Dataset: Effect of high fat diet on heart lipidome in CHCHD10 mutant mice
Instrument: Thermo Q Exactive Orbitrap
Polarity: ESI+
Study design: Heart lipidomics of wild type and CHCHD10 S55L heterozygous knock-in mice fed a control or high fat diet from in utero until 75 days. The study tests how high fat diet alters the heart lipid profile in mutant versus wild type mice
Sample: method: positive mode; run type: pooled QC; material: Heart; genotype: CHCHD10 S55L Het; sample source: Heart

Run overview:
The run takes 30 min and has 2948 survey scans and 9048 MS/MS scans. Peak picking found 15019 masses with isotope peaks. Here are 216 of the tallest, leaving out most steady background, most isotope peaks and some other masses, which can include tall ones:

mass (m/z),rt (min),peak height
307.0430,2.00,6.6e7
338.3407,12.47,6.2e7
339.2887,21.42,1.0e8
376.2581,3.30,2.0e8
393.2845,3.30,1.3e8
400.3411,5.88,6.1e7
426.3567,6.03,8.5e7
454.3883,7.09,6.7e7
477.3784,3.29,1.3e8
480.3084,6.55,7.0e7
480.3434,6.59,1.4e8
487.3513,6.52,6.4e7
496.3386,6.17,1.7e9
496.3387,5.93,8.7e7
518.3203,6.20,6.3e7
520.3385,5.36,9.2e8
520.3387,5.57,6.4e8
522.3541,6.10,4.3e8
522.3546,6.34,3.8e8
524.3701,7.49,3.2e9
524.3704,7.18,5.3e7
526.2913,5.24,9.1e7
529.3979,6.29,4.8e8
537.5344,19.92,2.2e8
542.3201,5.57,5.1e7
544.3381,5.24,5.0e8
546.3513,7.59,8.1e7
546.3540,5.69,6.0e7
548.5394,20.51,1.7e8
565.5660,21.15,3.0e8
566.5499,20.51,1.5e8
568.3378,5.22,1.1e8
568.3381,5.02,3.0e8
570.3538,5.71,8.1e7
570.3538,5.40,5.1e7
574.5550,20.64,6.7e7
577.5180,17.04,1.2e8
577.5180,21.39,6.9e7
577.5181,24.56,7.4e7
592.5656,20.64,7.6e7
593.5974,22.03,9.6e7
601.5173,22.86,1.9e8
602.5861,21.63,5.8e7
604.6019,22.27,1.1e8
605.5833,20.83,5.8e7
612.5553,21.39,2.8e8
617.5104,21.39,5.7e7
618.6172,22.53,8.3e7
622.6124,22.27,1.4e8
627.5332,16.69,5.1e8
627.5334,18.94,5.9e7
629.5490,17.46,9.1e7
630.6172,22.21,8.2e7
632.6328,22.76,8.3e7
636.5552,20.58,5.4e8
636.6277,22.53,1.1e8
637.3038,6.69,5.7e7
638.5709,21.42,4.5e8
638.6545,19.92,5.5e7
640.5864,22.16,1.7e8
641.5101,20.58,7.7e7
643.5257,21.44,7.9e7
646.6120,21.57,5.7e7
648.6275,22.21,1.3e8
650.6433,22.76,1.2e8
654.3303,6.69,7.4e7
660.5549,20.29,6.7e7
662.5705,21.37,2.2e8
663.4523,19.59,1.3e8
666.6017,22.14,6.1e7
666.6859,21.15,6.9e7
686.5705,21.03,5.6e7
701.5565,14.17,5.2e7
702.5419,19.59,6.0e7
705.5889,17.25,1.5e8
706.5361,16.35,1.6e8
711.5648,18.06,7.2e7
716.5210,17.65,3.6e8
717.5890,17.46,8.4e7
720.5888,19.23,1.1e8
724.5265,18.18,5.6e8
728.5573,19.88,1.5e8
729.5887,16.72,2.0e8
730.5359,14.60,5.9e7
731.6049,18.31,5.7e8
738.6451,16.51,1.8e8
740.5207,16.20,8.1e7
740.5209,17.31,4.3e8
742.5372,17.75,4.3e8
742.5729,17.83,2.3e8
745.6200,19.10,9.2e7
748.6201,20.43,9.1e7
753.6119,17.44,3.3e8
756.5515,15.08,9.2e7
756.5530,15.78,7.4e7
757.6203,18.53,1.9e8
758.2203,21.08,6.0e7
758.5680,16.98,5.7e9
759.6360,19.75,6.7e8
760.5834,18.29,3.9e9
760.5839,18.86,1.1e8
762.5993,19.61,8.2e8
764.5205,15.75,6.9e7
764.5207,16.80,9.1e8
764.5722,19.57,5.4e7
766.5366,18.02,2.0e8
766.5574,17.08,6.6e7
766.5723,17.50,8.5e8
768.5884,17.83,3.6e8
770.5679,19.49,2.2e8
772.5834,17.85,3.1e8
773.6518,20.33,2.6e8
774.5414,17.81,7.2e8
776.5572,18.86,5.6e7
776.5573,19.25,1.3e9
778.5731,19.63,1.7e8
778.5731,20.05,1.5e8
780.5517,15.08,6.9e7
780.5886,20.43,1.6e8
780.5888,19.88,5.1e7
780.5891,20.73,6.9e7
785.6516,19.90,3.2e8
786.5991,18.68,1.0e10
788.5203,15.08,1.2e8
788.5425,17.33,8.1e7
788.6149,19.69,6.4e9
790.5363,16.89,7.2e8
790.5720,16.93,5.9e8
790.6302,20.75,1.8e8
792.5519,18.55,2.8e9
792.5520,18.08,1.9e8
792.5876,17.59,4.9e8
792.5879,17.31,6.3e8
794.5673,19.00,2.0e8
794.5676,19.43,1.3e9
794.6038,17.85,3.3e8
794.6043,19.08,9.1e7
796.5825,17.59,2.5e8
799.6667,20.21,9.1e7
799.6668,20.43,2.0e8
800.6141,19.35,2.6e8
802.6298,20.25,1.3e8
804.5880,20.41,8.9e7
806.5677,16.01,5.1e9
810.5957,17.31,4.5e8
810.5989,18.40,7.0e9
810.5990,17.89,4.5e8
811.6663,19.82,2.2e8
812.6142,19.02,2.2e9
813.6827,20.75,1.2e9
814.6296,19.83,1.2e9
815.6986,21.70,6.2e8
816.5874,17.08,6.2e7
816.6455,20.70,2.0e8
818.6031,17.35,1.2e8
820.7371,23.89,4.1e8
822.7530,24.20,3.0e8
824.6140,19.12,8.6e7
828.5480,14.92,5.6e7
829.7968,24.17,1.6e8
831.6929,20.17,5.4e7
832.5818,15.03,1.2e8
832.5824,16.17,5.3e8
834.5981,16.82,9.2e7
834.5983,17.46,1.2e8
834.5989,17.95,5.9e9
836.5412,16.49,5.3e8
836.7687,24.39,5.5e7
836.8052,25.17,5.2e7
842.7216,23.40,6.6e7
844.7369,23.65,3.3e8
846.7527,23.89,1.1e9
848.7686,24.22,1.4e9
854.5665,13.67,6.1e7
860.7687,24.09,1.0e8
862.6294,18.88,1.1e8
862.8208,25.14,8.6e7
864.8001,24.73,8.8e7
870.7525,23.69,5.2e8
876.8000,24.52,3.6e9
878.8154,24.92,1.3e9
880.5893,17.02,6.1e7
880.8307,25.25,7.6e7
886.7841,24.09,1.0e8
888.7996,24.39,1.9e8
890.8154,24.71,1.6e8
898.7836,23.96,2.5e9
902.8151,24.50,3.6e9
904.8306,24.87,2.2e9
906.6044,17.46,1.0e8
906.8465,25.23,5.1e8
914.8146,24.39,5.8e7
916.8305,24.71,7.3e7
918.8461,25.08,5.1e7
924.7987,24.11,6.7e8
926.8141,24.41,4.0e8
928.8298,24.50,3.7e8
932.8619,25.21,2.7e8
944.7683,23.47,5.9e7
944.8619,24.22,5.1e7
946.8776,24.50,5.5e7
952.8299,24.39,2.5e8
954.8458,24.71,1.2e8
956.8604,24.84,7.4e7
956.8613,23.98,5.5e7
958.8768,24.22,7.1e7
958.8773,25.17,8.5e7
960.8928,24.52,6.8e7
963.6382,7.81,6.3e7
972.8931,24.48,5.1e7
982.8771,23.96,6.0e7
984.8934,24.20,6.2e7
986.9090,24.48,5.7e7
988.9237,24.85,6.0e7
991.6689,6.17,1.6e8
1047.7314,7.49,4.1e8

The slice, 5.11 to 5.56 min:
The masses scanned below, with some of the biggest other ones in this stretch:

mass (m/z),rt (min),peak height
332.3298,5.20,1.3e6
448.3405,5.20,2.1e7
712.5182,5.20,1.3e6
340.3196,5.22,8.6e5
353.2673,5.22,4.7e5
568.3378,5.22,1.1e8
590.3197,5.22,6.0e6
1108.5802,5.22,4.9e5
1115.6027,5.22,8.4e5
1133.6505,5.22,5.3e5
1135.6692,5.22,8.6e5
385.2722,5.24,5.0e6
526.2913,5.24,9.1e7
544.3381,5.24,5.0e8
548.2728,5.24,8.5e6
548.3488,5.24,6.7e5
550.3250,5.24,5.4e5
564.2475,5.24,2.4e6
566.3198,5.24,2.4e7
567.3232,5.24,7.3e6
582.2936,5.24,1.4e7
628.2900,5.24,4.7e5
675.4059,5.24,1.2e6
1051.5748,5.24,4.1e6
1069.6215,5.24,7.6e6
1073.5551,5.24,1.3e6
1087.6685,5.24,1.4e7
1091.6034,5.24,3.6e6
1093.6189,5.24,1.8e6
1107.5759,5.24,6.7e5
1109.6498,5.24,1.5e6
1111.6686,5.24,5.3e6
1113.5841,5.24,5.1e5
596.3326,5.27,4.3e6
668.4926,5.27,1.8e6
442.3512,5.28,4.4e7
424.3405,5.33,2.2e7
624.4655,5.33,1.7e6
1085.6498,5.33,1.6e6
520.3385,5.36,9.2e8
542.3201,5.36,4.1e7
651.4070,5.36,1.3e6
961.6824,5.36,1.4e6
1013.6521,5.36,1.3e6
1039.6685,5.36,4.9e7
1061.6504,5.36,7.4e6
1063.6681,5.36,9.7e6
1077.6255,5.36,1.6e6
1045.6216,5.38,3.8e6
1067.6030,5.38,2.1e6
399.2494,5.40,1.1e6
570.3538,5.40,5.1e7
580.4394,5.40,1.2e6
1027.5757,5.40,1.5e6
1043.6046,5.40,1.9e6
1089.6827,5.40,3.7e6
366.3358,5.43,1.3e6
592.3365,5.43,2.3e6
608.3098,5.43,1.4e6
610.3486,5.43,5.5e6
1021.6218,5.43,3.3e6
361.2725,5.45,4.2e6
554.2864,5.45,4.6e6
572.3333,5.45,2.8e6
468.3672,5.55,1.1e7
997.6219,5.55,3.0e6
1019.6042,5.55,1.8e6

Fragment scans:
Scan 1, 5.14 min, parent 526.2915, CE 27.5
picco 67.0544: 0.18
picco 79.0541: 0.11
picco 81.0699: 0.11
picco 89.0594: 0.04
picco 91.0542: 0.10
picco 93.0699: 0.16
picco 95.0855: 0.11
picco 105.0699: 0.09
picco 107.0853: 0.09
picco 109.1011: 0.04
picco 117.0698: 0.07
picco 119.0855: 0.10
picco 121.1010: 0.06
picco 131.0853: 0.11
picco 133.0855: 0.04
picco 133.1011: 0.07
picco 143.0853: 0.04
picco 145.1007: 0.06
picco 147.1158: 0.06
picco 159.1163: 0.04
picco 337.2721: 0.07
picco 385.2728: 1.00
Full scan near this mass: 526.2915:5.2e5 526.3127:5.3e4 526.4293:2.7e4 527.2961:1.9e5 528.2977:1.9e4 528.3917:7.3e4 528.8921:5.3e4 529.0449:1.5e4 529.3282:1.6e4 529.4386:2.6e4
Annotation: Level 3: LPE 22:6 | C27H44NO7P | [M+H]+.
Assigned peaks: 67.0544: C5H7+; 79.0541: C6H7+; 81.0699: C6H9+; 91.0542: C7H7+; 93.0699: C7H9+; 95.0855: C7H11+; 105.0699: C8H9+; 107.0853: C8H11+; 109.1011: C8H13+; 117.0698: C9H9+; 119.0855: C9H11+; 121.1010: C9H13+; 131.0853: C10H11+; 133.1011: C10H13+; 143.0853: C11H11+; 145.1007: C11H13+; 147.1158: C11H15+; 159.1163: C12H15+; 337.2721: C21H37O3+; 385.2728: C25H37O3+

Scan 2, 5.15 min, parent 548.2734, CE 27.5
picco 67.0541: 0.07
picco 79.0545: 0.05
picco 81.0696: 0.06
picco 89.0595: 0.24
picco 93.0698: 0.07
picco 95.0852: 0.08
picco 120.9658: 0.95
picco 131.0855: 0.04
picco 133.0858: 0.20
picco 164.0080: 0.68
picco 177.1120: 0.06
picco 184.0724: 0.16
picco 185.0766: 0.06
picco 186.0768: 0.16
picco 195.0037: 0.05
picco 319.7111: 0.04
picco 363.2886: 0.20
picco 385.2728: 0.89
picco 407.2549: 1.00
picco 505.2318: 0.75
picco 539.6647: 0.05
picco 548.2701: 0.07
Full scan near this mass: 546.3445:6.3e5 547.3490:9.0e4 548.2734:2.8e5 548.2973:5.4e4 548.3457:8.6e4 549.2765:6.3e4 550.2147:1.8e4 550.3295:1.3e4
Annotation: Comes out with scan 1, and together they fit one molecule, C27H44NO7P, as [M+H]+ there and [M+Na]+ here. That would make the ion C27H44NNaO7P+.
Assigned peaks: 67.0541: C5H7+; 79.0545: C6H7+; 81.0696: C6H9+; 93.0698: C7H9+; 95.0852: C7H11+; 131.0855: C10H11+; 164.0080: C2H8NNaO4P+; 363.2886: C23H39O3+; 385.2728: C25H37O3+; 407.2549: C25H36NaO3+; 505.2318: C25H39NaO7P+ loss of C2H5N; 548.2701: C27H44NNaO7P+ precursor

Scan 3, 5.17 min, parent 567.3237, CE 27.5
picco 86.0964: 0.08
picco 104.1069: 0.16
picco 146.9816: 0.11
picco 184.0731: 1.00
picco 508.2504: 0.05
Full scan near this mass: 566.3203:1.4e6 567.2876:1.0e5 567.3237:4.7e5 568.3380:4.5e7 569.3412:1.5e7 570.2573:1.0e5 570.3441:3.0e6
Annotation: Ion formula C28H50NNaO7P+; adduct and structure open. (p = 0.95) Likely class: Glycerophospholipids. The selected precursor is its M+1 isotope peak.

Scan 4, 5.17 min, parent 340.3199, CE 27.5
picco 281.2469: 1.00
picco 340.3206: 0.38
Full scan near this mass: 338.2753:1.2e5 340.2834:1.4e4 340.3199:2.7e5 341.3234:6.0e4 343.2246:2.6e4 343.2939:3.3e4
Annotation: Ion formula C21H42NO2+; adduct and structure open. (p = 0.97). Likely class: Organonitrogen compounds.
Assigned peaks: 281.2469: C18H33O2+ loss of C3H9N; 340.3206: C21H42NO2+ precursor

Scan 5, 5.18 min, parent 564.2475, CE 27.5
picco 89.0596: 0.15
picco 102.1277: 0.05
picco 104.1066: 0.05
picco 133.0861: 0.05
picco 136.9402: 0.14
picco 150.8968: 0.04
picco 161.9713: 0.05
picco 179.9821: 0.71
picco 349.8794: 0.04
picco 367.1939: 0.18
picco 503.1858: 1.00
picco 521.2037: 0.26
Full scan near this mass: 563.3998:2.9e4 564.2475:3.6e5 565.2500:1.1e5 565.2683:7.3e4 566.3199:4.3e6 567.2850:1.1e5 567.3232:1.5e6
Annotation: Elutes with scan 1, and the two masses fit one molecule, C27H44NO7P, as [M+H]+ there and [M+K]+ here. That would make the ion C27H44KNO7P+.

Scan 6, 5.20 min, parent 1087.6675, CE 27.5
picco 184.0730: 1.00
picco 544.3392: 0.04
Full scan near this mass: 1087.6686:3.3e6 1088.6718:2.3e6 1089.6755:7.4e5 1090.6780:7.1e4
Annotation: Best ion formula, uncertain: C56H101N2O14P2+. (p = 0.85) Likely class: Glycerophospholipids.

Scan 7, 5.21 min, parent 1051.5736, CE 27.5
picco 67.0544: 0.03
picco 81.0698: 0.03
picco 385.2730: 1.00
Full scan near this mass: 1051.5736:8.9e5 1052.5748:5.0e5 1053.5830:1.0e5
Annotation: Appears at about the same time as scan 1, and the two masses fit one molecule, C27H44NO7P, as [M+H]+ there and [2M+H]+ here. That would make the ion C54H89N2O14P2+.

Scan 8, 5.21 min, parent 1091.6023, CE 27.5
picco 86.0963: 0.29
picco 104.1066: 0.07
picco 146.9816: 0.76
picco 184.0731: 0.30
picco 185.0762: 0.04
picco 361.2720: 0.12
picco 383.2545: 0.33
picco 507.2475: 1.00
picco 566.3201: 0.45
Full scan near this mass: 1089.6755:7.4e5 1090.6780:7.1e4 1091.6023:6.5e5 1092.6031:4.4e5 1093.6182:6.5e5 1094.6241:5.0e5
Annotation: Fragments with one fitting formula: 104.1066 C5H14NO+, 86.0963 C5H12N+.

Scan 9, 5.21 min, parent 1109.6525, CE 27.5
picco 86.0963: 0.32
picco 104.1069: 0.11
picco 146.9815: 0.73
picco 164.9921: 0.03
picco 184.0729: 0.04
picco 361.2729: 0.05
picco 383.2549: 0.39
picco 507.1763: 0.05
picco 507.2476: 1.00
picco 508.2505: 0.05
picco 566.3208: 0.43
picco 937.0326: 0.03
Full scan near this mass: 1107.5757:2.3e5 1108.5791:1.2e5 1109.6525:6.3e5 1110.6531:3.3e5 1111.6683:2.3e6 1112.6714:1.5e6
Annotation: Best ion formula, uncertain: C56H100N2NaO14P2+. (p = 0.88). Likely class: Glycerophospholipids.
Assigned peaks: 86.0963: C5H12N+; 104.1069: C5H14NO+; 146.9815: C2H5NaO4P+

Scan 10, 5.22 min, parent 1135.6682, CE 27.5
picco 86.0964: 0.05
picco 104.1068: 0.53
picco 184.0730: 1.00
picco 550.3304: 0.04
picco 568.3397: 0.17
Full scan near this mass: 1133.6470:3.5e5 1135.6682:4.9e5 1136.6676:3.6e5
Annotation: Ion formula C60H101N2O14P2+; adduct and structure open. (p = 0.91).
Assigned peaks: 86.0964: C5H12N+; 104.1068: C5H14NO+

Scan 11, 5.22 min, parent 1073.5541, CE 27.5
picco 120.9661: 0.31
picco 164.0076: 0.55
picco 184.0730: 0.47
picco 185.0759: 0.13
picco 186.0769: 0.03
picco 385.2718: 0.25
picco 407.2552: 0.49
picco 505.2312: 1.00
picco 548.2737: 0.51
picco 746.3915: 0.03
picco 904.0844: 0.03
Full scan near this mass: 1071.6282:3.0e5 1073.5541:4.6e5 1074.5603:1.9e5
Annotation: Appears at about the same time as scan 1, and together they fit one molecule, C27H44NO7P, as [M+H]+ there and [2M+Na]+ here. That would make the ion C54H88N2NaO14P2+.
Assigned peaks: 164.0076: C2H8NNaO4P+

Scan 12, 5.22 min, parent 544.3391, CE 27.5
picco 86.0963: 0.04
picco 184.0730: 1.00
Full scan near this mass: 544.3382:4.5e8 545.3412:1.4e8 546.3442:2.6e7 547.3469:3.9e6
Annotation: A weak lead: LPC 20:4, C28H50NO7P, [M+H]+. (p = 0.53)

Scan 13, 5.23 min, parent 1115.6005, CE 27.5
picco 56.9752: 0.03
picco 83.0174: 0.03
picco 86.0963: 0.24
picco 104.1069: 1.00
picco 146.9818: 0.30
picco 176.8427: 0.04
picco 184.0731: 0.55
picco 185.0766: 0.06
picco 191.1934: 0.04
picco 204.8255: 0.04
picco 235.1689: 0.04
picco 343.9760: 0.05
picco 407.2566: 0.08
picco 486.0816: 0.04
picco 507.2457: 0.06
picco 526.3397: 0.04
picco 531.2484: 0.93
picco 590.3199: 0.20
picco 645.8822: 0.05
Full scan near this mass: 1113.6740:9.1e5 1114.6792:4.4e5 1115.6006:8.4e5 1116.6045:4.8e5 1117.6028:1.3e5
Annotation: Fragments with one fitting formula: 104.1069 C5H14NO+, 86.0963 C5H12N+.

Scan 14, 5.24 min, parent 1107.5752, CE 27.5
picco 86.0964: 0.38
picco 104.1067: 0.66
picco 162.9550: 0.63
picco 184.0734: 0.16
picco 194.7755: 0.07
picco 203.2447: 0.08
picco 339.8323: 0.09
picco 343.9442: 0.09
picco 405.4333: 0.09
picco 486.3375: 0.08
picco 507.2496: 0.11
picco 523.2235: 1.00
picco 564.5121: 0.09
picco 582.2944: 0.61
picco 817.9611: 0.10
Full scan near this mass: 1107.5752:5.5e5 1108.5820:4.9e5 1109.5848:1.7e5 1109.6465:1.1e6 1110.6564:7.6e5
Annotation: Fragments with one fitting formula: 104.1067 C5H14NO+, 86.0964 C5H12N+.

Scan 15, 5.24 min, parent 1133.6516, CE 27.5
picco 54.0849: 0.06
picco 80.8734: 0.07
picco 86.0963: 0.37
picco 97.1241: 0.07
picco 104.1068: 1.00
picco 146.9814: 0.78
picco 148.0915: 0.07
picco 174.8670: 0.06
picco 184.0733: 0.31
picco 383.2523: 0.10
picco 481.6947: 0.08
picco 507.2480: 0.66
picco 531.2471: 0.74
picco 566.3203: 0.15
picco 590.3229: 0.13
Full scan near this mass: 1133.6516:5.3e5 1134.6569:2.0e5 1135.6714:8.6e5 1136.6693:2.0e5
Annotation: Fragments with one fitting formula: 104.1068 C5H14NO+, 86.0963 C5H12N+.

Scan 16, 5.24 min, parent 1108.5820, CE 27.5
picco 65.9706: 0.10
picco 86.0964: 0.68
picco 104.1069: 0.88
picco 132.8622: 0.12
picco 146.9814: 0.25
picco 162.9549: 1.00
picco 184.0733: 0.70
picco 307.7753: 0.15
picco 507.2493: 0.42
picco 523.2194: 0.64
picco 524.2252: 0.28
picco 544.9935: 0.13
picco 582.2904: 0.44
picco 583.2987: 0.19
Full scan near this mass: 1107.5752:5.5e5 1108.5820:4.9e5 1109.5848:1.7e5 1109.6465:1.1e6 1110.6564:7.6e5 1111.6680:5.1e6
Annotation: Fragments with one fitting formula: 104.1069 C5H14NO+, 86.0964 C5H12N+.

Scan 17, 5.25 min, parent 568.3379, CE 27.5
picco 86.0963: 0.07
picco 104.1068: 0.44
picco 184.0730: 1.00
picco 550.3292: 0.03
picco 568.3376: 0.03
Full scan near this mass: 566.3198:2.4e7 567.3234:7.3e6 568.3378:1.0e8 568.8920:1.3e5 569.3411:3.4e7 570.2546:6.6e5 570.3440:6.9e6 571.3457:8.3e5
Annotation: Level 3: LPC 22:6 | C30H50NO7P | [M+H]+.
Assigned peaks: 86.0963: C5H12N+; 104.1068: C5H14NO+; 568.3376: C30H51NO7P+ precursor

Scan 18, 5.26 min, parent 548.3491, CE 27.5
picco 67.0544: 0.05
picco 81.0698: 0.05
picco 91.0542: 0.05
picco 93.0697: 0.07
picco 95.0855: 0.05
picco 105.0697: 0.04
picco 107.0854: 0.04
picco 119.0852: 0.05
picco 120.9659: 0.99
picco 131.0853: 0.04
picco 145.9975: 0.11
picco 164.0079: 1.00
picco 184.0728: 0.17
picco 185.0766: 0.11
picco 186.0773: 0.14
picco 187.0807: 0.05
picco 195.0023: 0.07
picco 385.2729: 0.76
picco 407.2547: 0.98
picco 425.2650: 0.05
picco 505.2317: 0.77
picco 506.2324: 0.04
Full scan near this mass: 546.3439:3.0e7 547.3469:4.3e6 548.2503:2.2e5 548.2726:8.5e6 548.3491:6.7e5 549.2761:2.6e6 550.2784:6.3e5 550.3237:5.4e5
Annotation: Fragments with one fitting formula: 119.0852 C9H11+, 95.0855 C7H11+, 93.0697 C7H9+, 67.0544 C5H7+. The spectrum may be mixed.

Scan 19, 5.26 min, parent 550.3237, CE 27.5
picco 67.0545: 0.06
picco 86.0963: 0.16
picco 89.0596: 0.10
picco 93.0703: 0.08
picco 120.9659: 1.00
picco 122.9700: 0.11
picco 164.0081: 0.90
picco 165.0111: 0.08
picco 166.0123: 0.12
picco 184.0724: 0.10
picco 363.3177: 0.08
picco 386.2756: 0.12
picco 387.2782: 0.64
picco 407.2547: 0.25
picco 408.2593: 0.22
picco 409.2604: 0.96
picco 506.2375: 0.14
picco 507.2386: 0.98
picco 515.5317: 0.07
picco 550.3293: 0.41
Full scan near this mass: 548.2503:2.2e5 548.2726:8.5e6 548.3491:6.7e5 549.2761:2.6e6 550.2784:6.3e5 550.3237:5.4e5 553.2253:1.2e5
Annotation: Fragments with one fitting formula: 93.0703 C7H9+, 89.0596 C4H9O2+, 86.0963 C5H12N+, 67.0545 C5H7+. The spectrum may be mixed.

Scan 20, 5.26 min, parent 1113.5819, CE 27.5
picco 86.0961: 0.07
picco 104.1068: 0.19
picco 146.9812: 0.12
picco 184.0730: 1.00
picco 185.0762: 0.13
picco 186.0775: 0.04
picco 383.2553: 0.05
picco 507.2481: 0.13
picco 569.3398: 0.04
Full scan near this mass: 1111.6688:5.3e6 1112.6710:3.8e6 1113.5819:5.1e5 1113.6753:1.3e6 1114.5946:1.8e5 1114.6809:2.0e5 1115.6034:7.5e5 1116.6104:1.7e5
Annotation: Fragments with one fitting formula: 104.1068 C5H14NO+, 86.0961 C5H12N+. The spectrum may be mixed.

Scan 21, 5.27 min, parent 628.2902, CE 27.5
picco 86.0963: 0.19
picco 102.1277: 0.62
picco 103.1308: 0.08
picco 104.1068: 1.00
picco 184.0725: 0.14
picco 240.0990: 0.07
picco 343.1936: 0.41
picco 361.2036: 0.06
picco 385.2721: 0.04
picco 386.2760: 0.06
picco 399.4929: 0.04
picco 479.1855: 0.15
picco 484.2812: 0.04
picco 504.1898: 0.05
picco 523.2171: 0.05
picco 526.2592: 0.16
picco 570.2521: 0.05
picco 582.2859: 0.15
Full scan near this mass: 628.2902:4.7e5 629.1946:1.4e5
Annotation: Formula candidates: C32H47NNaO8S+ 0.30. Precursor loses CH2O2 to 582.2859. Fragments with one fitting formula: 104.1068 C5H14NO+, 102.1277 C6H16N+, 86.0963 C5H12N+.

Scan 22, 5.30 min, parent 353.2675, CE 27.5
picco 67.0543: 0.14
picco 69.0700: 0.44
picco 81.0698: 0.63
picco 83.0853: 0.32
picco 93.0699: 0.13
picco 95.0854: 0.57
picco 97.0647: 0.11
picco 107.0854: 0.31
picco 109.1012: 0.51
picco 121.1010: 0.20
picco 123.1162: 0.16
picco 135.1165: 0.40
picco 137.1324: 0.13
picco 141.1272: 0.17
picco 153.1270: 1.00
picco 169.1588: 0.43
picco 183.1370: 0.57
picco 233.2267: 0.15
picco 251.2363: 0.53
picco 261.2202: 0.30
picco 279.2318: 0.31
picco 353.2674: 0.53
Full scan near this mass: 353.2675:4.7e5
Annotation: A weak lead: MG 18:2;O, C21H38O5, [M+H-H2O]+. (p = 0.51).
Assigned peaks: 67.0543: C5H7+; 69.0700: C5H9+; 81.0698: C6H9+; 83.0853: C6H11+; 93.0699: C7H9+; 95.0854: C7H11+; 97.0647: C6H9O+; 107.0854: C8H11+; 109.1012: C8H13+; 121.1010: C9H13+; 123.1162: C9H15+; 135.1165: C10H15+; 137.1324: C10H17+; 141.1272: C9H17O+; 153.1270: C10H17O+; 169.1588: C11H21O+; 183.1370: C11H19O2+; 233.2267: C17H29+; 251.2363: C17H31O+; 261.2202: C18H29O+ loss of C3H8O3; 279.2318: C18H31O2+ loss of C3H6O2; 353.2674: C21H37O4+ precursor

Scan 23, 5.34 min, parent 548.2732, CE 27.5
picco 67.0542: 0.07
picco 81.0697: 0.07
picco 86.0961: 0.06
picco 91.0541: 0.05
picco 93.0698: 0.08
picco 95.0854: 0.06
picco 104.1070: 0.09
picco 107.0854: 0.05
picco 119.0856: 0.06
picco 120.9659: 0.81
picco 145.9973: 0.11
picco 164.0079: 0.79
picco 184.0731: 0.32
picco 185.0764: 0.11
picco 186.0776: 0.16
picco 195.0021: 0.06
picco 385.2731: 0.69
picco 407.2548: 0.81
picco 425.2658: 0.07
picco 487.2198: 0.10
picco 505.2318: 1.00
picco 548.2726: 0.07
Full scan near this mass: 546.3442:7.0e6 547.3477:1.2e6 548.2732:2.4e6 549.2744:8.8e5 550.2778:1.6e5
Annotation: Appears at about the same time as scan 1, and the two masses fit one molecule, C27H44NO7P, as [M+H]+ there and [M+Na]+ here. That would make the ion C27H44NNaO7P+.
Assigned peaks: 67.0542: C5H7+; 81.0697: C6H9+; 86.0961: C5H12N+; 91.0541: C7H7+; 93.0698: C7H9+; 95.0854: C7H11+; 104.1070: C5H14NO+; 107.0854: C8H11+; 119.0856: C9H11+; 145.9973: C2H6NNaO3P+; 164.0079: C2H8NNaO4P+; 195.0021: C3H9NaO6P+; 385.2731: C25H37O3+; 407.2548: C25H36NaO3+; 487.2198: C25H37NaO6P+ loss of C2H7NO; 505.2318: C25H39NaO7P+ loss of C2H5N; 548.2726: C27H44NNaO7P+ precursor

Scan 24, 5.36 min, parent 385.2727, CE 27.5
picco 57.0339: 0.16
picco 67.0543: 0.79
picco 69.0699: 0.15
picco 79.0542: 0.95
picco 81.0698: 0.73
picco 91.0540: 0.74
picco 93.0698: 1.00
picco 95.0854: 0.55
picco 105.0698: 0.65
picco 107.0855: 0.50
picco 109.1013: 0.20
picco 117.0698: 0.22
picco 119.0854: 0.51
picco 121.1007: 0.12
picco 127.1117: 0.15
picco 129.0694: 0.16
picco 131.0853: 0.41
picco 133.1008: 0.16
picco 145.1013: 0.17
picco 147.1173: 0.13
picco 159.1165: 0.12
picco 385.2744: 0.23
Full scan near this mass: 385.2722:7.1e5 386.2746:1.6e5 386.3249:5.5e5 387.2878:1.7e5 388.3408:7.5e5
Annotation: Ion formula C25H37O3+; adduct and structure open. (p = 0.99).
Assigned peaks: 57.0339: C3H5O+; 67.0543: C5H7+; 69.0699: C5H9+; 79.0542: C6H7+; 81.0698: C6H9+; 91.0540: C7H7+; 93.0698: C7H9+; 95.0854: C7H11+; 105.0698: C8H9+; 107.0855: C8H11+; 109.1013: C8H13+; 117.0698: C9H9+; 119.0854: C9H11+; 121.1007: C9H13+; 127.1117: C8H15O+; 129.0694: C10H9+; 131.0853: C10H11+; 133.1008: C10H13+; 145.1013: C11H13+; 147.1173: C11H15+; 159.1165: C12H15+; 385.2744: C25H37O3+ precursor

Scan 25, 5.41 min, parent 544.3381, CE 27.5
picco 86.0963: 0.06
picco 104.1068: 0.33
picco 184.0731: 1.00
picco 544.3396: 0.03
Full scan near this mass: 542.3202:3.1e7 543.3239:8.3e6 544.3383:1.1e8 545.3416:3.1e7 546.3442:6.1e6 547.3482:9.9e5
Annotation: Fragments are those of a lysophosphatidylcholine. Mass fits LPC 20:4, C28H50NO7P, as [M+H]+. The chain is known only by its carbons and double bonds.
Assigned peaks: 86.0963: C5H12N+; 104.1068: C5H14NO+; 544.3396: C28H51NO7P+ precursor

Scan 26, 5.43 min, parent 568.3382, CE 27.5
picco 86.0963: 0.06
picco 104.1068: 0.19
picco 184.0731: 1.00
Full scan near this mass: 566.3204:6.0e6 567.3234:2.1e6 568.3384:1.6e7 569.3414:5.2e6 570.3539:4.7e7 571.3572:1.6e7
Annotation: LPC 22:6, C30H50NO7P, [M+H]+; lysophosphatidylcholine by its class-specific fragments.
Assigned peaks: 86.0963: C5H12N+; 104.1068: C5H14NO+

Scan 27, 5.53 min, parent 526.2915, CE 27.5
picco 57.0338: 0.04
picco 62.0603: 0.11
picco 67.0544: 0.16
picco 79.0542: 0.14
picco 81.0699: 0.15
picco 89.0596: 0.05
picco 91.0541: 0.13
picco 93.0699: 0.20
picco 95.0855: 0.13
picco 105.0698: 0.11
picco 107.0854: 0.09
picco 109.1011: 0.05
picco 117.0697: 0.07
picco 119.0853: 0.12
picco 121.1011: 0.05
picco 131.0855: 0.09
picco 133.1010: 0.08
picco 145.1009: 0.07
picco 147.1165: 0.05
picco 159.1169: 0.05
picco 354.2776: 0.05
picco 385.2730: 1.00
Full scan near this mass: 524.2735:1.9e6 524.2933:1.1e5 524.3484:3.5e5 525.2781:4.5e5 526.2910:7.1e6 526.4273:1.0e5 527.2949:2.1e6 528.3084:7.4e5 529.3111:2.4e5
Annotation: [M+H]+ of LPE 22:6, C27H44NO7P (rule-based lipid annotation).
Assigned peaks: 57.0338: C3H5O+; 62.0603: C2H8NO+; 67.0544: C5H7+; 79.0542: C6H7+; 81.0699: C6H9+; 91.0541: C7H7+; 93.0699: C7H9+; 95.0855: C7H11+; 105.0698: C8H9+; 107.0854: C8H11+; 109.1011: C8H13+; 117.0697: C9H9+; 119.0853: C9H11+; 121.1011: C9H13+; 131.0855: C10H11+; 133.1010: C10H13+; 145.1009: C11H13+; 147.1165: C11H15+; 159.1169: C12H15+; 385.2730: C25H37O3+

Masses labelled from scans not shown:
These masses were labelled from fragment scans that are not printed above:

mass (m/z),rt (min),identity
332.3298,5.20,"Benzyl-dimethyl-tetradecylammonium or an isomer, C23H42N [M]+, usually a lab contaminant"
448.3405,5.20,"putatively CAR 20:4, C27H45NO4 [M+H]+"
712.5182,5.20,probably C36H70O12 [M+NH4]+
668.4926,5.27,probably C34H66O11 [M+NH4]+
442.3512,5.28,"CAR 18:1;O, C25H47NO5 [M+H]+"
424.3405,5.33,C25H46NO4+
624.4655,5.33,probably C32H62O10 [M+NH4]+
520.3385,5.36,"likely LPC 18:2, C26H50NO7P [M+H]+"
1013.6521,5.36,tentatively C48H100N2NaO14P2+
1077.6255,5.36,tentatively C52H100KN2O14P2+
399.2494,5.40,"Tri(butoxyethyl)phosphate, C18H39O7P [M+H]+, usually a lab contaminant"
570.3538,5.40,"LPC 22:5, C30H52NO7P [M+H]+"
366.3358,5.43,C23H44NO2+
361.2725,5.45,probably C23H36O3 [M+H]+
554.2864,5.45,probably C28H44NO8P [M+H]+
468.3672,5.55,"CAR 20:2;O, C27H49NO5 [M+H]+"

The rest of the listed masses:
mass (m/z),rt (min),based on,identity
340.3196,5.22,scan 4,C21H42NO2+
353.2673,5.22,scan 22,"tentatively MG 18:2;O, C21H38O5 [M+H-H2O]+"
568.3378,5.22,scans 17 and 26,"LPC 22:6, C30H50NO7P [M+H]+"
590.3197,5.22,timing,probably [M+Na]+ of the molecule that gives 568.3378 (LPC 22:6)
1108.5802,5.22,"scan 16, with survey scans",probably an isotope peak of 1107.5759
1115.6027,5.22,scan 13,unknown
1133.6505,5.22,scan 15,unknown
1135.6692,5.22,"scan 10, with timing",probably [2M+H]+ of the molecule that gives 568.3378 (LPC 22:6)
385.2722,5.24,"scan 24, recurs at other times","C25H37O3+ (perhaps background, or a peak's tail)"
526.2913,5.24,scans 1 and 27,"LPE 22:6, C27H44NO7P [M+H]+"
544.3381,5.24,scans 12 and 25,"LPC 20:4, C28H50NO7P [M+H]+"
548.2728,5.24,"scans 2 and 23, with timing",probably [M+Na]+ of the molecule that gives 526.2913 (LPE 22:6)
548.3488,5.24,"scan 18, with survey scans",probably an isotope peak of 544.3381
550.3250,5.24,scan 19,unknown
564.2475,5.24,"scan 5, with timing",probably [M+K]+ of the molecule that gives 526.2913 (LPE 22:6)
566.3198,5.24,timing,probably [M+Na]+ of the molecule that gives 544.3381 (LPC 20:4)
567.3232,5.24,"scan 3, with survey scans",probably an isotope peak of 566.3198
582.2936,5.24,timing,probably [M+K]+ of the molecule that gives 544.3381 (LPC 20:4)
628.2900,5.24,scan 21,unknown
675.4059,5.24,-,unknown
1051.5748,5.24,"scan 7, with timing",probably [2M+H]+ of the molecule that gives 526.2913 (LPE 22:6)
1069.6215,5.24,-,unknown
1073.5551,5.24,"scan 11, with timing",probably [2M+Na]+ of the molecule that gives 526.2913 (LPE 22:6)
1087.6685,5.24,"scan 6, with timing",probably [2M+H]+ of the molecule that gives 544.3381 (LPC 20:4)
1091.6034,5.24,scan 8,unknown
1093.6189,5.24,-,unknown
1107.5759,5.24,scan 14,unknown
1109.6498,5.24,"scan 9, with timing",probably [2M+Na]+ of the molecule that gives 544.3381 (LPC 20:4)
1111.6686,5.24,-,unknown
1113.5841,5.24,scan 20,unknown
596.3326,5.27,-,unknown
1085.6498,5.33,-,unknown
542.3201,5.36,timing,probably [M+Na]+ of the molecule that gives 520.3385 (likely LPC 18:2)
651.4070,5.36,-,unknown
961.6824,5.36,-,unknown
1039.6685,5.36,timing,probably [2M+H]+ of the molecule that gives 520.3385 (likely LPC 18:2)
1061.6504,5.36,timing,probably [2M+Na]+ of the molecule that gives 520.3385 (likely LPC 18:2)
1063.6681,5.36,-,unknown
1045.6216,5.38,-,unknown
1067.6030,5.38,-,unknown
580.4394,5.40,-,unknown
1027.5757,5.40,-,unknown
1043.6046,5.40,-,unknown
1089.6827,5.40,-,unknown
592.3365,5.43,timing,probably [M+Na]+ of the molecule that gives 570.3538 (LPC 22:5)
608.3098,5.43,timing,probably [M+K]+ of the molecule that gives 570.3538 (LPC 22:5)
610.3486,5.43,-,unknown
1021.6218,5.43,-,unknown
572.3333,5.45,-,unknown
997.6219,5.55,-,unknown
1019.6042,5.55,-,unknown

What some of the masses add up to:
- At 5.22 min, 3 masses probably come from one molecule, LPC 22:6 (C30H50NO7P): 568.3378 [M+H]+, 590.3197 [M+Na]+ and 1135.6692 [2M+H]+.
- At 5.24 min, 5 masses probably come from one molecule, LPC 20:4 (C28H50NO7P): 544.3381 [M+H]+, 566.3198 [M+Na]+, 582.2936 [M+K]+, 1087.6685 [2M+H]+ and 1109.6498 [2M+Na]+.
- At 5.24 min, 5 masses probably come from one molecule, LPE 22:6 (C27H44NO7P): 526.2913 [M+H]+, 548.2728 [M+Na]+, 564.2475 [M+K]+, 1051.5748 [2M+H]+ and 1073.5551 [2M+Na]+.
- At 5.36 min, 4 masses probably come from one molecule, likely LPC 18:2 (C26H50NO7P): 520.3385 [M+H]+, 542.3201 [M+Na]+, 1039.6685 [2M+H]+ and 1061.6504 [2M+Na]+.
- At 5.40 min, 3 masses probably come from one molecule, LPC 22:5 (C30H52NO7P): 570.3538 [M+H]+, 592.3365 [M+Na]+ and 608.3098 [M+K]+.